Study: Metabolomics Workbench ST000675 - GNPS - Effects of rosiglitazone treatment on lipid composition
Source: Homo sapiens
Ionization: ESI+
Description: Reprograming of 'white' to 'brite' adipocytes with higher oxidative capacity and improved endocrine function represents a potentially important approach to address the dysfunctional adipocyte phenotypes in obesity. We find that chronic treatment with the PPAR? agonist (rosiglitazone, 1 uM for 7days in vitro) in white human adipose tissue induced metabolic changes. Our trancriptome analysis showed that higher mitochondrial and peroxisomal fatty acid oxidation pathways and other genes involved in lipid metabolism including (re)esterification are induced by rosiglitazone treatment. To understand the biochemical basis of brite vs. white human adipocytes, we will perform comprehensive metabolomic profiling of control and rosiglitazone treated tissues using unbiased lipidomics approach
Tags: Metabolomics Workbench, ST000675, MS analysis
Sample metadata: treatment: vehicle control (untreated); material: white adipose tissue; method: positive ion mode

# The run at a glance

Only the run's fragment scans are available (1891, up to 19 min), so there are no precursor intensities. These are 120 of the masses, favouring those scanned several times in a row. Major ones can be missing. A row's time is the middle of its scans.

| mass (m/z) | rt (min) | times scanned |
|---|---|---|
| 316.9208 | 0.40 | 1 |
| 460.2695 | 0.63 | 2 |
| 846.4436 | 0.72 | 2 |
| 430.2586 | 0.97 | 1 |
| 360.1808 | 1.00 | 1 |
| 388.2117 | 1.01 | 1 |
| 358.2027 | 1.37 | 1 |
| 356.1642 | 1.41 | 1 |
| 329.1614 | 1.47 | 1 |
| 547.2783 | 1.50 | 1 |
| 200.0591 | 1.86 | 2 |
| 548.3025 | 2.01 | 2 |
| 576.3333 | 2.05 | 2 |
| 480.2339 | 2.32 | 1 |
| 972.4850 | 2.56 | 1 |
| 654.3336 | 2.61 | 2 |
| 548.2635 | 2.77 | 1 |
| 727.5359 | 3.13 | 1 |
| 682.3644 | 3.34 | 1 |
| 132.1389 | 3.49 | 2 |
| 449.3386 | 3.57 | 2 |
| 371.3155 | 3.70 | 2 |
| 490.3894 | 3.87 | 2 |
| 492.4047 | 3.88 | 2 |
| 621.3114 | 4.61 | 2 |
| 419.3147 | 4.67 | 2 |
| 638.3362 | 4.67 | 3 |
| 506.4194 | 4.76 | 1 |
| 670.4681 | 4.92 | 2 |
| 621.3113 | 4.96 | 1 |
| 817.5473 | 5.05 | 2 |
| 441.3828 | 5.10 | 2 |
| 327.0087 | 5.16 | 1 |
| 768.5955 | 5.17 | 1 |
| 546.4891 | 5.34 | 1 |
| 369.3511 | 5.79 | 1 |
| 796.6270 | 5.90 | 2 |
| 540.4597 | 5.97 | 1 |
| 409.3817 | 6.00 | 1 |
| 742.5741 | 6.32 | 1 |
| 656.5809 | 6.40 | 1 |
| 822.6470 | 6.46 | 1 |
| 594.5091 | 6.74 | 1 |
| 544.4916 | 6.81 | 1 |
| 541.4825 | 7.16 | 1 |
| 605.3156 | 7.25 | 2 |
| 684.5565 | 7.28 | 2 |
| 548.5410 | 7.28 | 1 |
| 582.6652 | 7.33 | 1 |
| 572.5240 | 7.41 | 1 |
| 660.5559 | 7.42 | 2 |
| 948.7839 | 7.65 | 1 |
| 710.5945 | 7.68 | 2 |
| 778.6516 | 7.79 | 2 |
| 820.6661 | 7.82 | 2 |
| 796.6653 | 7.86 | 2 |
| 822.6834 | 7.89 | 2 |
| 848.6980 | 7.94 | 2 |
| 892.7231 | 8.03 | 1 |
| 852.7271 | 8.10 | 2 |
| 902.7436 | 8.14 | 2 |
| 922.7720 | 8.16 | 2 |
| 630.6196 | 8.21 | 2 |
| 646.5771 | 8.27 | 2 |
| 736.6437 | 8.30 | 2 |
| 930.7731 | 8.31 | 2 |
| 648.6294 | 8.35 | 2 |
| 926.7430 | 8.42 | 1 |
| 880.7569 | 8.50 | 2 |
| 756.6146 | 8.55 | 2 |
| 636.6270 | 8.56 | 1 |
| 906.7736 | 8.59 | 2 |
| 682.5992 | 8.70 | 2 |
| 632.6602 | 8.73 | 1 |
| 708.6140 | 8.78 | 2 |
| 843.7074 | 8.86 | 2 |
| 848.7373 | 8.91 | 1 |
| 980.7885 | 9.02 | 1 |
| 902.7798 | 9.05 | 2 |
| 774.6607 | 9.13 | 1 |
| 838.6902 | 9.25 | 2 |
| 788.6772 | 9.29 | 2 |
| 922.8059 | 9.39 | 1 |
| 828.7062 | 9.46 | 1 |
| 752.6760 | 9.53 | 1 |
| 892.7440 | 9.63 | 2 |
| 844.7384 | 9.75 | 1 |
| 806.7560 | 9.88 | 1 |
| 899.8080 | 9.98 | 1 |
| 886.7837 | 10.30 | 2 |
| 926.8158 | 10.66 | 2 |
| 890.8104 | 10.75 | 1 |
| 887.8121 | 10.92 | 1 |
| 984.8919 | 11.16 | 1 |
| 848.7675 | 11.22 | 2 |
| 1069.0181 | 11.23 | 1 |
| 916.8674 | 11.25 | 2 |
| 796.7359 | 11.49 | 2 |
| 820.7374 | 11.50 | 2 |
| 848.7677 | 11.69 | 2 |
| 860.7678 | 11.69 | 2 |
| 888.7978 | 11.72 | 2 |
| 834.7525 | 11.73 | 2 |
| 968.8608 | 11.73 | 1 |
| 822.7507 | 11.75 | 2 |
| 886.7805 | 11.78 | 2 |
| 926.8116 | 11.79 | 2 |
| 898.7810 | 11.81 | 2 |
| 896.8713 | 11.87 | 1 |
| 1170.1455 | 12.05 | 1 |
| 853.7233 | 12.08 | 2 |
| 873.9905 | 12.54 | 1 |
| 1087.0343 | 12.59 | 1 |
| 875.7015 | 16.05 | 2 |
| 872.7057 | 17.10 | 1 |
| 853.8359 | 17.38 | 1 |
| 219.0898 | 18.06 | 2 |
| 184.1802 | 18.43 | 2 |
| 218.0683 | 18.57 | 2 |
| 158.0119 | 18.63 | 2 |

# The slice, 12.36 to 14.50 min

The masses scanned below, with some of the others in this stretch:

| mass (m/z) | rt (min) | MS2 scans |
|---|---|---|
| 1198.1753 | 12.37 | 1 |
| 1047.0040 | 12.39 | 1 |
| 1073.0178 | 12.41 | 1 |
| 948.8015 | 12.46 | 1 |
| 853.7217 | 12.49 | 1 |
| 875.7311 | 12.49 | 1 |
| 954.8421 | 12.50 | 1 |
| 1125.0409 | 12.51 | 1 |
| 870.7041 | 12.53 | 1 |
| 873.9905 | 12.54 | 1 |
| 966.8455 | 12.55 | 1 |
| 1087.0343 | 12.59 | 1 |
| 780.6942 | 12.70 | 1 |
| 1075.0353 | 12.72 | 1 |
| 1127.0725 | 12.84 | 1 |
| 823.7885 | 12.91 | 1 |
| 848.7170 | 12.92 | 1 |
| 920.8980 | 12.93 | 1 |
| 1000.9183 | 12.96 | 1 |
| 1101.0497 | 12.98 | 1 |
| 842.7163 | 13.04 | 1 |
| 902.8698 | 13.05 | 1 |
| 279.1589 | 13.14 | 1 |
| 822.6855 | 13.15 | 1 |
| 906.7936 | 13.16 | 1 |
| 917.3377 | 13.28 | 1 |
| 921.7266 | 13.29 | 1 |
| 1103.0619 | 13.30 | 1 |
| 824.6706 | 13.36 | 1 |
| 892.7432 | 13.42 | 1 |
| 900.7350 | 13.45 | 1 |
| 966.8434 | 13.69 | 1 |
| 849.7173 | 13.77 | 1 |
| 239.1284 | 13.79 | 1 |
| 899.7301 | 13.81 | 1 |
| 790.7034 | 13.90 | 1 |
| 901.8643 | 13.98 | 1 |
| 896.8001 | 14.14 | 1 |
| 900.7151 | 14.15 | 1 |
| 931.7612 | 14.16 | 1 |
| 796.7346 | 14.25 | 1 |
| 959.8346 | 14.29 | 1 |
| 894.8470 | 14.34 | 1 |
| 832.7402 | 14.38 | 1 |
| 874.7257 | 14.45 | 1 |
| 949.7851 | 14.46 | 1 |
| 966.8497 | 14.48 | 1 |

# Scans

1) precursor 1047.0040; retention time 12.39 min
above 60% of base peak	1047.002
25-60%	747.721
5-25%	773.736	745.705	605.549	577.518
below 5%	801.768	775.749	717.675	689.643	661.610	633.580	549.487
Likely formula C67H128O6 ([M+NH4]+, ion C67H132NO6+). Confidence 0.81.
Fragment ions:
- 577.518: C37H69O4+
- 605.549: C39H73O4+
- 633.580: C41H77O4+
- 661.610: C43H81O4+
- 689.643: C45H85O4+
- 717.675: C47H89O4+
- 745.705: C49H93O4+
- 747.721: C49H95O4+
- 773.736: C51H97O4+
- 775.749: C51H99O4+
- 801.768: C53H101O4+
- 1047.002: C67H132NO6+ (precursor)

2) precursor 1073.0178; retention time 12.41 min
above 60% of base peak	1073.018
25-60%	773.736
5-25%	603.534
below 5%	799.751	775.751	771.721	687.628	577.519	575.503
Ion formula probably C69H134NO6+.
Fragment ions:
- 603.534: C39H71O4+
- 687.628: C45H83O4+
- 771.721: C51H95O4+
- 773.736: C51H97O4+
- 775.751: C51H99O4+
- 799.751: C53H99O4+
- 1073.018: C69H134NO6+ (precursor)

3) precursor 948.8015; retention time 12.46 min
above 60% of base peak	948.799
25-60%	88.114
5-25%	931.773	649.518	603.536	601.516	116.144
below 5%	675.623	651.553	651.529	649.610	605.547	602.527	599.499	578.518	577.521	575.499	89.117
Composition C61H106NO6+; not identified further. Confidence 0.99. Likely class: Glycerolipids.
Fragment ions:
- 575.499: C37H67O4+
- 577.521: C37H69O4+
- 578.518: C36H68NO4+
- 599.499: C39H67O4+
- 601.516: C39H69O4+
- 602.527: C42H68NO+
- 603.536: C39H71O4+
- 605.547: C39H73O4+
- 649.518: C43H69O4+
- 649.610: C42H81O4+
- 651.553: C40H75O6+
- 675.623: C44H83O4+
- 931.773: C61H103O6+ loss of NH3
- 948.799: C61H106NO6+ (precursor)

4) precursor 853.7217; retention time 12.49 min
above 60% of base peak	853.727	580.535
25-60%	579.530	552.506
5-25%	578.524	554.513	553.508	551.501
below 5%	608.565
Ion formula probably C53H98NaO6+. The call may need more than this one scan. Confidence 0.64.

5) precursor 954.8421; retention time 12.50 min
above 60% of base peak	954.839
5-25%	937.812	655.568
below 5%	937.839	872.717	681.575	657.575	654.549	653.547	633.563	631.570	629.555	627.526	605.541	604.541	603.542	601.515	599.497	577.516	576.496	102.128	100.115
Composition C61H112NO6+; not identified further. Confidence 0.99. Likely class: Glycerolipids.
Fragment ions:
- 576.496: C36H66NO4+
- 577.516: C37H69O4+
- 601.515: C39H69O4+
- 629.555: C41H73O4+
- 631.570: C41H75O4+
- 653.547: C43H73O4+
- 654.549: C42H72NO4+
- 655.568: C43H75O4+
- 954.839: C61H112NO6+ (precursor)

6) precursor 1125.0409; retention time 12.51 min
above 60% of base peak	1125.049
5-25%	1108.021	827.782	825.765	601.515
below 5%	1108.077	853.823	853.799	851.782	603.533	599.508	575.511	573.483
Ion formula probably C73H138NO6+.
Fragment ions:
- 825.765: C55H101O4+
- 827.782: C55H103O4+
- 851.782: C57H103O4+
- 853.799: C57H105O4+
- 853.823: C54H109O6+
- 1108.021: C73H135O6+ loss of NH3
- 1125.049: C73H138NO6+ (precursor)

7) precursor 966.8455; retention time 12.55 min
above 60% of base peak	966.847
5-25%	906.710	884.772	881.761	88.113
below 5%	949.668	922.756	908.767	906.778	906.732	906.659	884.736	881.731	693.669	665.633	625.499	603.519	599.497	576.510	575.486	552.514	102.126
Ion formula probably C62H112NO6+. Confidence 0.78. Likely class: Glycerolipids.
Fragment ions:
- 552.514: C38H66NO+
- 576.510: C40H66NO+
- 881.761: C57H101O6+ loss of C5H11N
- 884.772: C56H102NO6+ loss of C6H10
- 908.767: C58H102NO6+ loss of C4H10
- 966.847: C62H112NO6+ (precursor)

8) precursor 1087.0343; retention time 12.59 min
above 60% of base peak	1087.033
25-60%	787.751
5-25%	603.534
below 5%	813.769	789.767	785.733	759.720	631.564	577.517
Likely formula C70H132O6 ([M+NH4]+, ion C70H136NO6+). Confidence 0.99. Likely class: Glycerolipids.
Fragment ions:
- 603.534: C39H71O4+
- 631.564: C41H75O4+
- 759.720: C50H95O4+
- 785.733: C52H97O4+
- 787.751: C52H99O4+
- 789.767: C52H101O4+
- 813.769: C54H101O4+
- 1087.033: C70H136NO6+ (precursor)

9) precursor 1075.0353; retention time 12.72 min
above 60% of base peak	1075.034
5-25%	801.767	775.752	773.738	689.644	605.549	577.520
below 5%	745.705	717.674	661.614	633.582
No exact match. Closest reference: TG 60:1 ([M+NH4]+ 990.9423), shifted by +84.0939 (+C6H12). Likely C69H132O6, observed as [M+NH4]+. The scaffold is a hypothesis.
Fragment ions:
- 605.549: C39H73O4+
- 633.582: C41H77O4+
- 661.614: C43H81O4+
- 689.644: C45H85O4+
- 717.674: C47H89O4+
- 745.705: C49H93O4+
- 775.752: C51H99O4+
- 801.767: C53H101O4+
- 1075.034: C69H136NO6+ (precursor)

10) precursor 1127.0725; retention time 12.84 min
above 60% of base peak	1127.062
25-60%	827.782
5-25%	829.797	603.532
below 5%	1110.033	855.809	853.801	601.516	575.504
Ion formula probably C73H140NO6+.
Fragment ions:
- 827.782: C55H103O4+
- 829.797: C55H105O4+
- 853.801: C57H105O4+
- 1127.062: C73H140NO6+ (precursor)

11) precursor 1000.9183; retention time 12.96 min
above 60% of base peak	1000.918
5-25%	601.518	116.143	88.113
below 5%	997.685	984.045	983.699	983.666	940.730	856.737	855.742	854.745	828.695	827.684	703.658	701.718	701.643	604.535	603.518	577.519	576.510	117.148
Ion formula probably C64H122NO6+. Confidence 0.56.
Fragment ions:
- 577.519: C37H69O4+
- 601.518: C39H69O4+
- 604.535: C38H70NO4+
- 701.643: C46H85O4+
- 701.718: C48H93O2+
- 703.658: C46H87O4+
- 1000.918: C64H122NO6+ (precursor)

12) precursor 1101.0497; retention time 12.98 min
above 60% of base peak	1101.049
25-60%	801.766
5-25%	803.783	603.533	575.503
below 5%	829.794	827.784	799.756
Ion formula probably C71H138NO6+.
Fragment ions:
- 799.756: C53H99O4+
- 801.766: C53H101O4+
- 803.783: C53H103O4+
- 827.784: C55H103O4+
- 829.794: C55H105O4+
- 1101.049: C71H138NO6+ (precursor)

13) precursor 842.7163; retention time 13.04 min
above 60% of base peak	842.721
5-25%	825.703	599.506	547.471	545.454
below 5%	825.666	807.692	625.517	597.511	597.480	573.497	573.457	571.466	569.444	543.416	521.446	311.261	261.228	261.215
Composition C53H96NO6+; not identified further. Confidence 1.00. Likely class: Glycerolipids.
Fragment ions:
- 545.454: C35H61O4+
- 547.471: C35H63O4+
- 573.457: C36H61O5+
- 597.511: C36H69O6+
- 599.506: C39H67O4+
- 625.517: C41H69O4+
- 807.692: C53H91O5+ loss of H2O + NH3
- 825.703: C53H93O6+ loss of NH3
- 842.721: C53H96NO6+ (precursor)

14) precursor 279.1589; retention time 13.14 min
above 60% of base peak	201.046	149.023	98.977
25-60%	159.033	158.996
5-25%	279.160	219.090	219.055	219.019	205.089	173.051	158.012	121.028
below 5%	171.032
Reads as calcium adduct ion (CaC10H27N2O4+). Confidence 0.73.

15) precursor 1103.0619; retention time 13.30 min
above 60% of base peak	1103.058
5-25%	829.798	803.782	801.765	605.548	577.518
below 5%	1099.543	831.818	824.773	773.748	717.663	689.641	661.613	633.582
Ion formula probably C71H140NO6+.
Fragment ions:
- 633.582: C41H77O4+
- 661.613: C43H81O4+
- 689.641: C45H85O4+
- 801.765: C53H101O4+
- 803.782: C53H103O4+
- 824.773: C51H102NO6+
- 829.798: C55H105O4+
- 831.818: C55H107O4+
- 1103.058: C71H140NO6+ (precursor)

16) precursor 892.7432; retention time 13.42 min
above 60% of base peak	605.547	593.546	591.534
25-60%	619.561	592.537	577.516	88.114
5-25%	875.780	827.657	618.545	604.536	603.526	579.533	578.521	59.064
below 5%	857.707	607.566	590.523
Ion formula probably C57H98NO6+. The call may need more than this one scan. Confidence 0.52.
Fragment ions:
- 577.516: C37H69O4+
- 579.533: C37H71O4+
- 591.534: C38H71O4+
- 593.546: C38H73O4+
- 604.536: C38H70NO4+
- 605.547: C39H73O4+
- 607.566: C39H75O4+
- 618.545: C39H72NO4+
- 619.561: C40H75O4+
- 857.707: C57H93O5+ loss of H2O + NH3

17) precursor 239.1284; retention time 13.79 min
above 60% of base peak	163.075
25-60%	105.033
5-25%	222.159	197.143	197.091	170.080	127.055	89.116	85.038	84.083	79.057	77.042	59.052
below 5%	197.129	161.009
By mass alone: 84.083 C5H10N+. Ranked ion formulas (unconfirmed): C13H19O4+ 0.14. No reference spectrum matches.

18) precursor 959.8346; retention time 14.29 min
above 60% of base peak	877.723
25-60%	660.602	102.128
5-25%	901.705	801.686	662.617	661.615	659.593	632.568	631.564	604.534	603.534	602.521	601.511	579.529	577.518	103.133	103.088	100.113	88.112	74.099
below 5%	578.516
By mass alone: 103.088 C4H11N2O+, 102.128 C6H16N+, 100.113 C6H14N+, 88.112 C5H14N+. No formula scored well. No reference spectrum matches.

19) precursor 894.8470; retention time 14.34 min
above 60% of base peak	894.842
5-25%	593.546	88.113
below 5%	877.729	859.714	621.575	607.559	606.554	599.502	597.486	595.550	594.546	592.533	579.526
Composition C56H112NO6+; not identified further. Confidence 0.99. Likely class: Glycerolipids.
Fragment ions:
- 593.546: C38H73O4+
- 594.546: C37H72NO4+
- 894.842: C56H112NO6+ (precursor)

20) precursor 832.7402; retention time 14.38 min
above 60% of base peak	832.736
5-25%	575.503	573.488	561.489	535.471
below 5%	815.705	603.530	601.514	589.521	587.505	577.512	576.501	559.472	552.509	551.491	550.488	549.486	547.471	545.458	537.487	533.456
Lipid: TG 49:3 (C52H94O6, [M+NH4]+). Sum composition; the individual chains are not resolved.
Fragment ions:
- 533.456: C34H61O4+
- 535.471: C34H63O4+
- 537.487: C34H65O4+
- 545.458: C35H61O4+
- 547.471: C35H63O4+
- 549.486: C35H65O4+
- 550.488: C34H64NO4+
- 559.472: C36H63O4+
- 561.489: C36H65O4+
- 573.488: C37H65O4+
- 575.503: C37H67O4+
- 576.501: C36H66NO4+
- 587.505: C38H67O4+
- 589.521: C38H69O4+
- 601.514: C39H69O4+
- 603.530: C39H71O4+
- 815.705: C52H95O6+ loss of NH3
- 832.736: C52H98NO6+ (precursor)

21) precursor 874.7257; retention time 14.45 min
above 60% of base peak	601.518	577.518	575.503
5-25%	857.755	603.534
No formula scored well. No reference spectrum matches. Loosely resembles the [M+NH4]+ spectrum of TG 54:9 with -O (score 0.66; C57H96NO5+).

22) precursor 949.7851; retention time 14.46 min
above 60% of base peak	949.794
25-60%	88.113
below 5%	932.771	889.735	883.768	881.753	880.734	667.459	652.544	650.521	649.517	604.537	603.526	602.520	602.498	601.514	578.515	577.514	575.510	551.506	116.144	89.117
By mass alone: 116.144 C7H18N+, 88.113 C5H14N+. No formula scored well. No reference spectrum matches.

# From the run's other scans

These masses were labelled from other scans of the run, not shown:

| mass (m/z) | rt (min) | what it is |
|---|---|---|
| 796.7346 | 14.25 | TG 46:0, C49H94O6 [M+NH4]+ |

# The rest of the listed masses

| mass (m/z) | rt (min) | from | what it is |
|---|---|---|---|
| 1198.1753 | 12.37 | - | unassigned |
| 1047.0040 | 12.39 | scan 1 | probably C67H128O6 [M+NH4]+ |
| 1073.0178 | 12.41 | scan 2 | tentatively C69H134NO6+ |
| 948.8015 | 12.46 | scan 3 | C61H106NO6+ |
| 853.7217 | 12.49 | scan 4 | tentatively C53H98NaO6+ |
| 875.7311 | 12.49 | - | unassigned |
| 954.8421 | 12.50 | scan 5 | C61H112NO6+ |
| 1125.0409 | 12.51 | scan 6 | tentatively C73H138NO6+ |
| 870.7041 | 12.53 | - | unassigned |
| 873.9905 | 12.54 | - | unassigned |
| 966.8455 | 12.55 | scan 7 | tentatively C62H112NO6+ |
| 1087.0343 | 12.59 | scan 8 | probably C70H132O6 [M+NH4]+ |
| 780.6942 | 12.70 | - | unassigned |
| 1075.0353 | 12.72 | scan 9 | probably C69H132O6 [M+NH4]+ |
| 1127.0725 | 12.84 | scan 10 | tentatively C73H140NO6+ |
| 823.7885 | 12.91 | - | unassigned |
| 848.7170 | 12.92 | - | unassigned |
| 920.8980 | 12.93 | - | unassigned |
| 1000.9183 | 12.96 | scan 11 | tentatively C64H122NO6+ |
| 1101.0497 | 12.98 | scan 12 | tentatively C71H138NO6+ |
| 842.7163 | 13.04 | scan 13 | C53H96NO6+ |
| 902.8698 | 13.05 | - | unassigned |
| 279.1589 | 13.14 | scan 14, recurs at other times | probably a calcium adduct ion (perhaps background, or a peak's tail) |
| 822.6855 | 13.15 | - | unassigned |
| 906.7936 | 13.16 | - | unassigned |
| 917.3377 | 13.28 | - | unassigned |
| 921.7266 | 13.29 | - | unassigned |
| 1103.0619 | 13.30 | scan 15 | tentatively C71H140NO6+ |
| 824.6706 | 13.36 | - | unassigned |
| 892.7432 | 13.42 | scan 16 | tentatively C57H98NO6+ |
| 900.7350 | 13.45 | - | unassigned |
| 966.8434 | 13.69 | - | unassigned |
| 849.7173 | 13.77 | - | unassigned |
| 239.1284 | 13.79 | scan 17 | unassigned |
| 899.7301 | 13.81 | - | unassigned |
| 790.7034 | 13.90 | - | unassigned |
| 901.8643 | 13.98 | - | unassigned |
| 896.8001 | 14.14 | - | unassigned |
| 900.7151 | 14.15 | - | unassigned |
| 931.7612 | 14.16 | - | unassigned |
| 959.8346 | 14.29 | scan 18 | unassigned |
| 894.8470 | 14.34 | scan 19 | C56H112NO6+ |
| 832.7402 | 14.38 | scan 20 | TG 49:3, C52H94O6 [M+NH4]+ |
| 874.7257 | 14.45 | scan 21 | unassigned |
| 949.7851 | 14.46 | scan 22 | unassigned |
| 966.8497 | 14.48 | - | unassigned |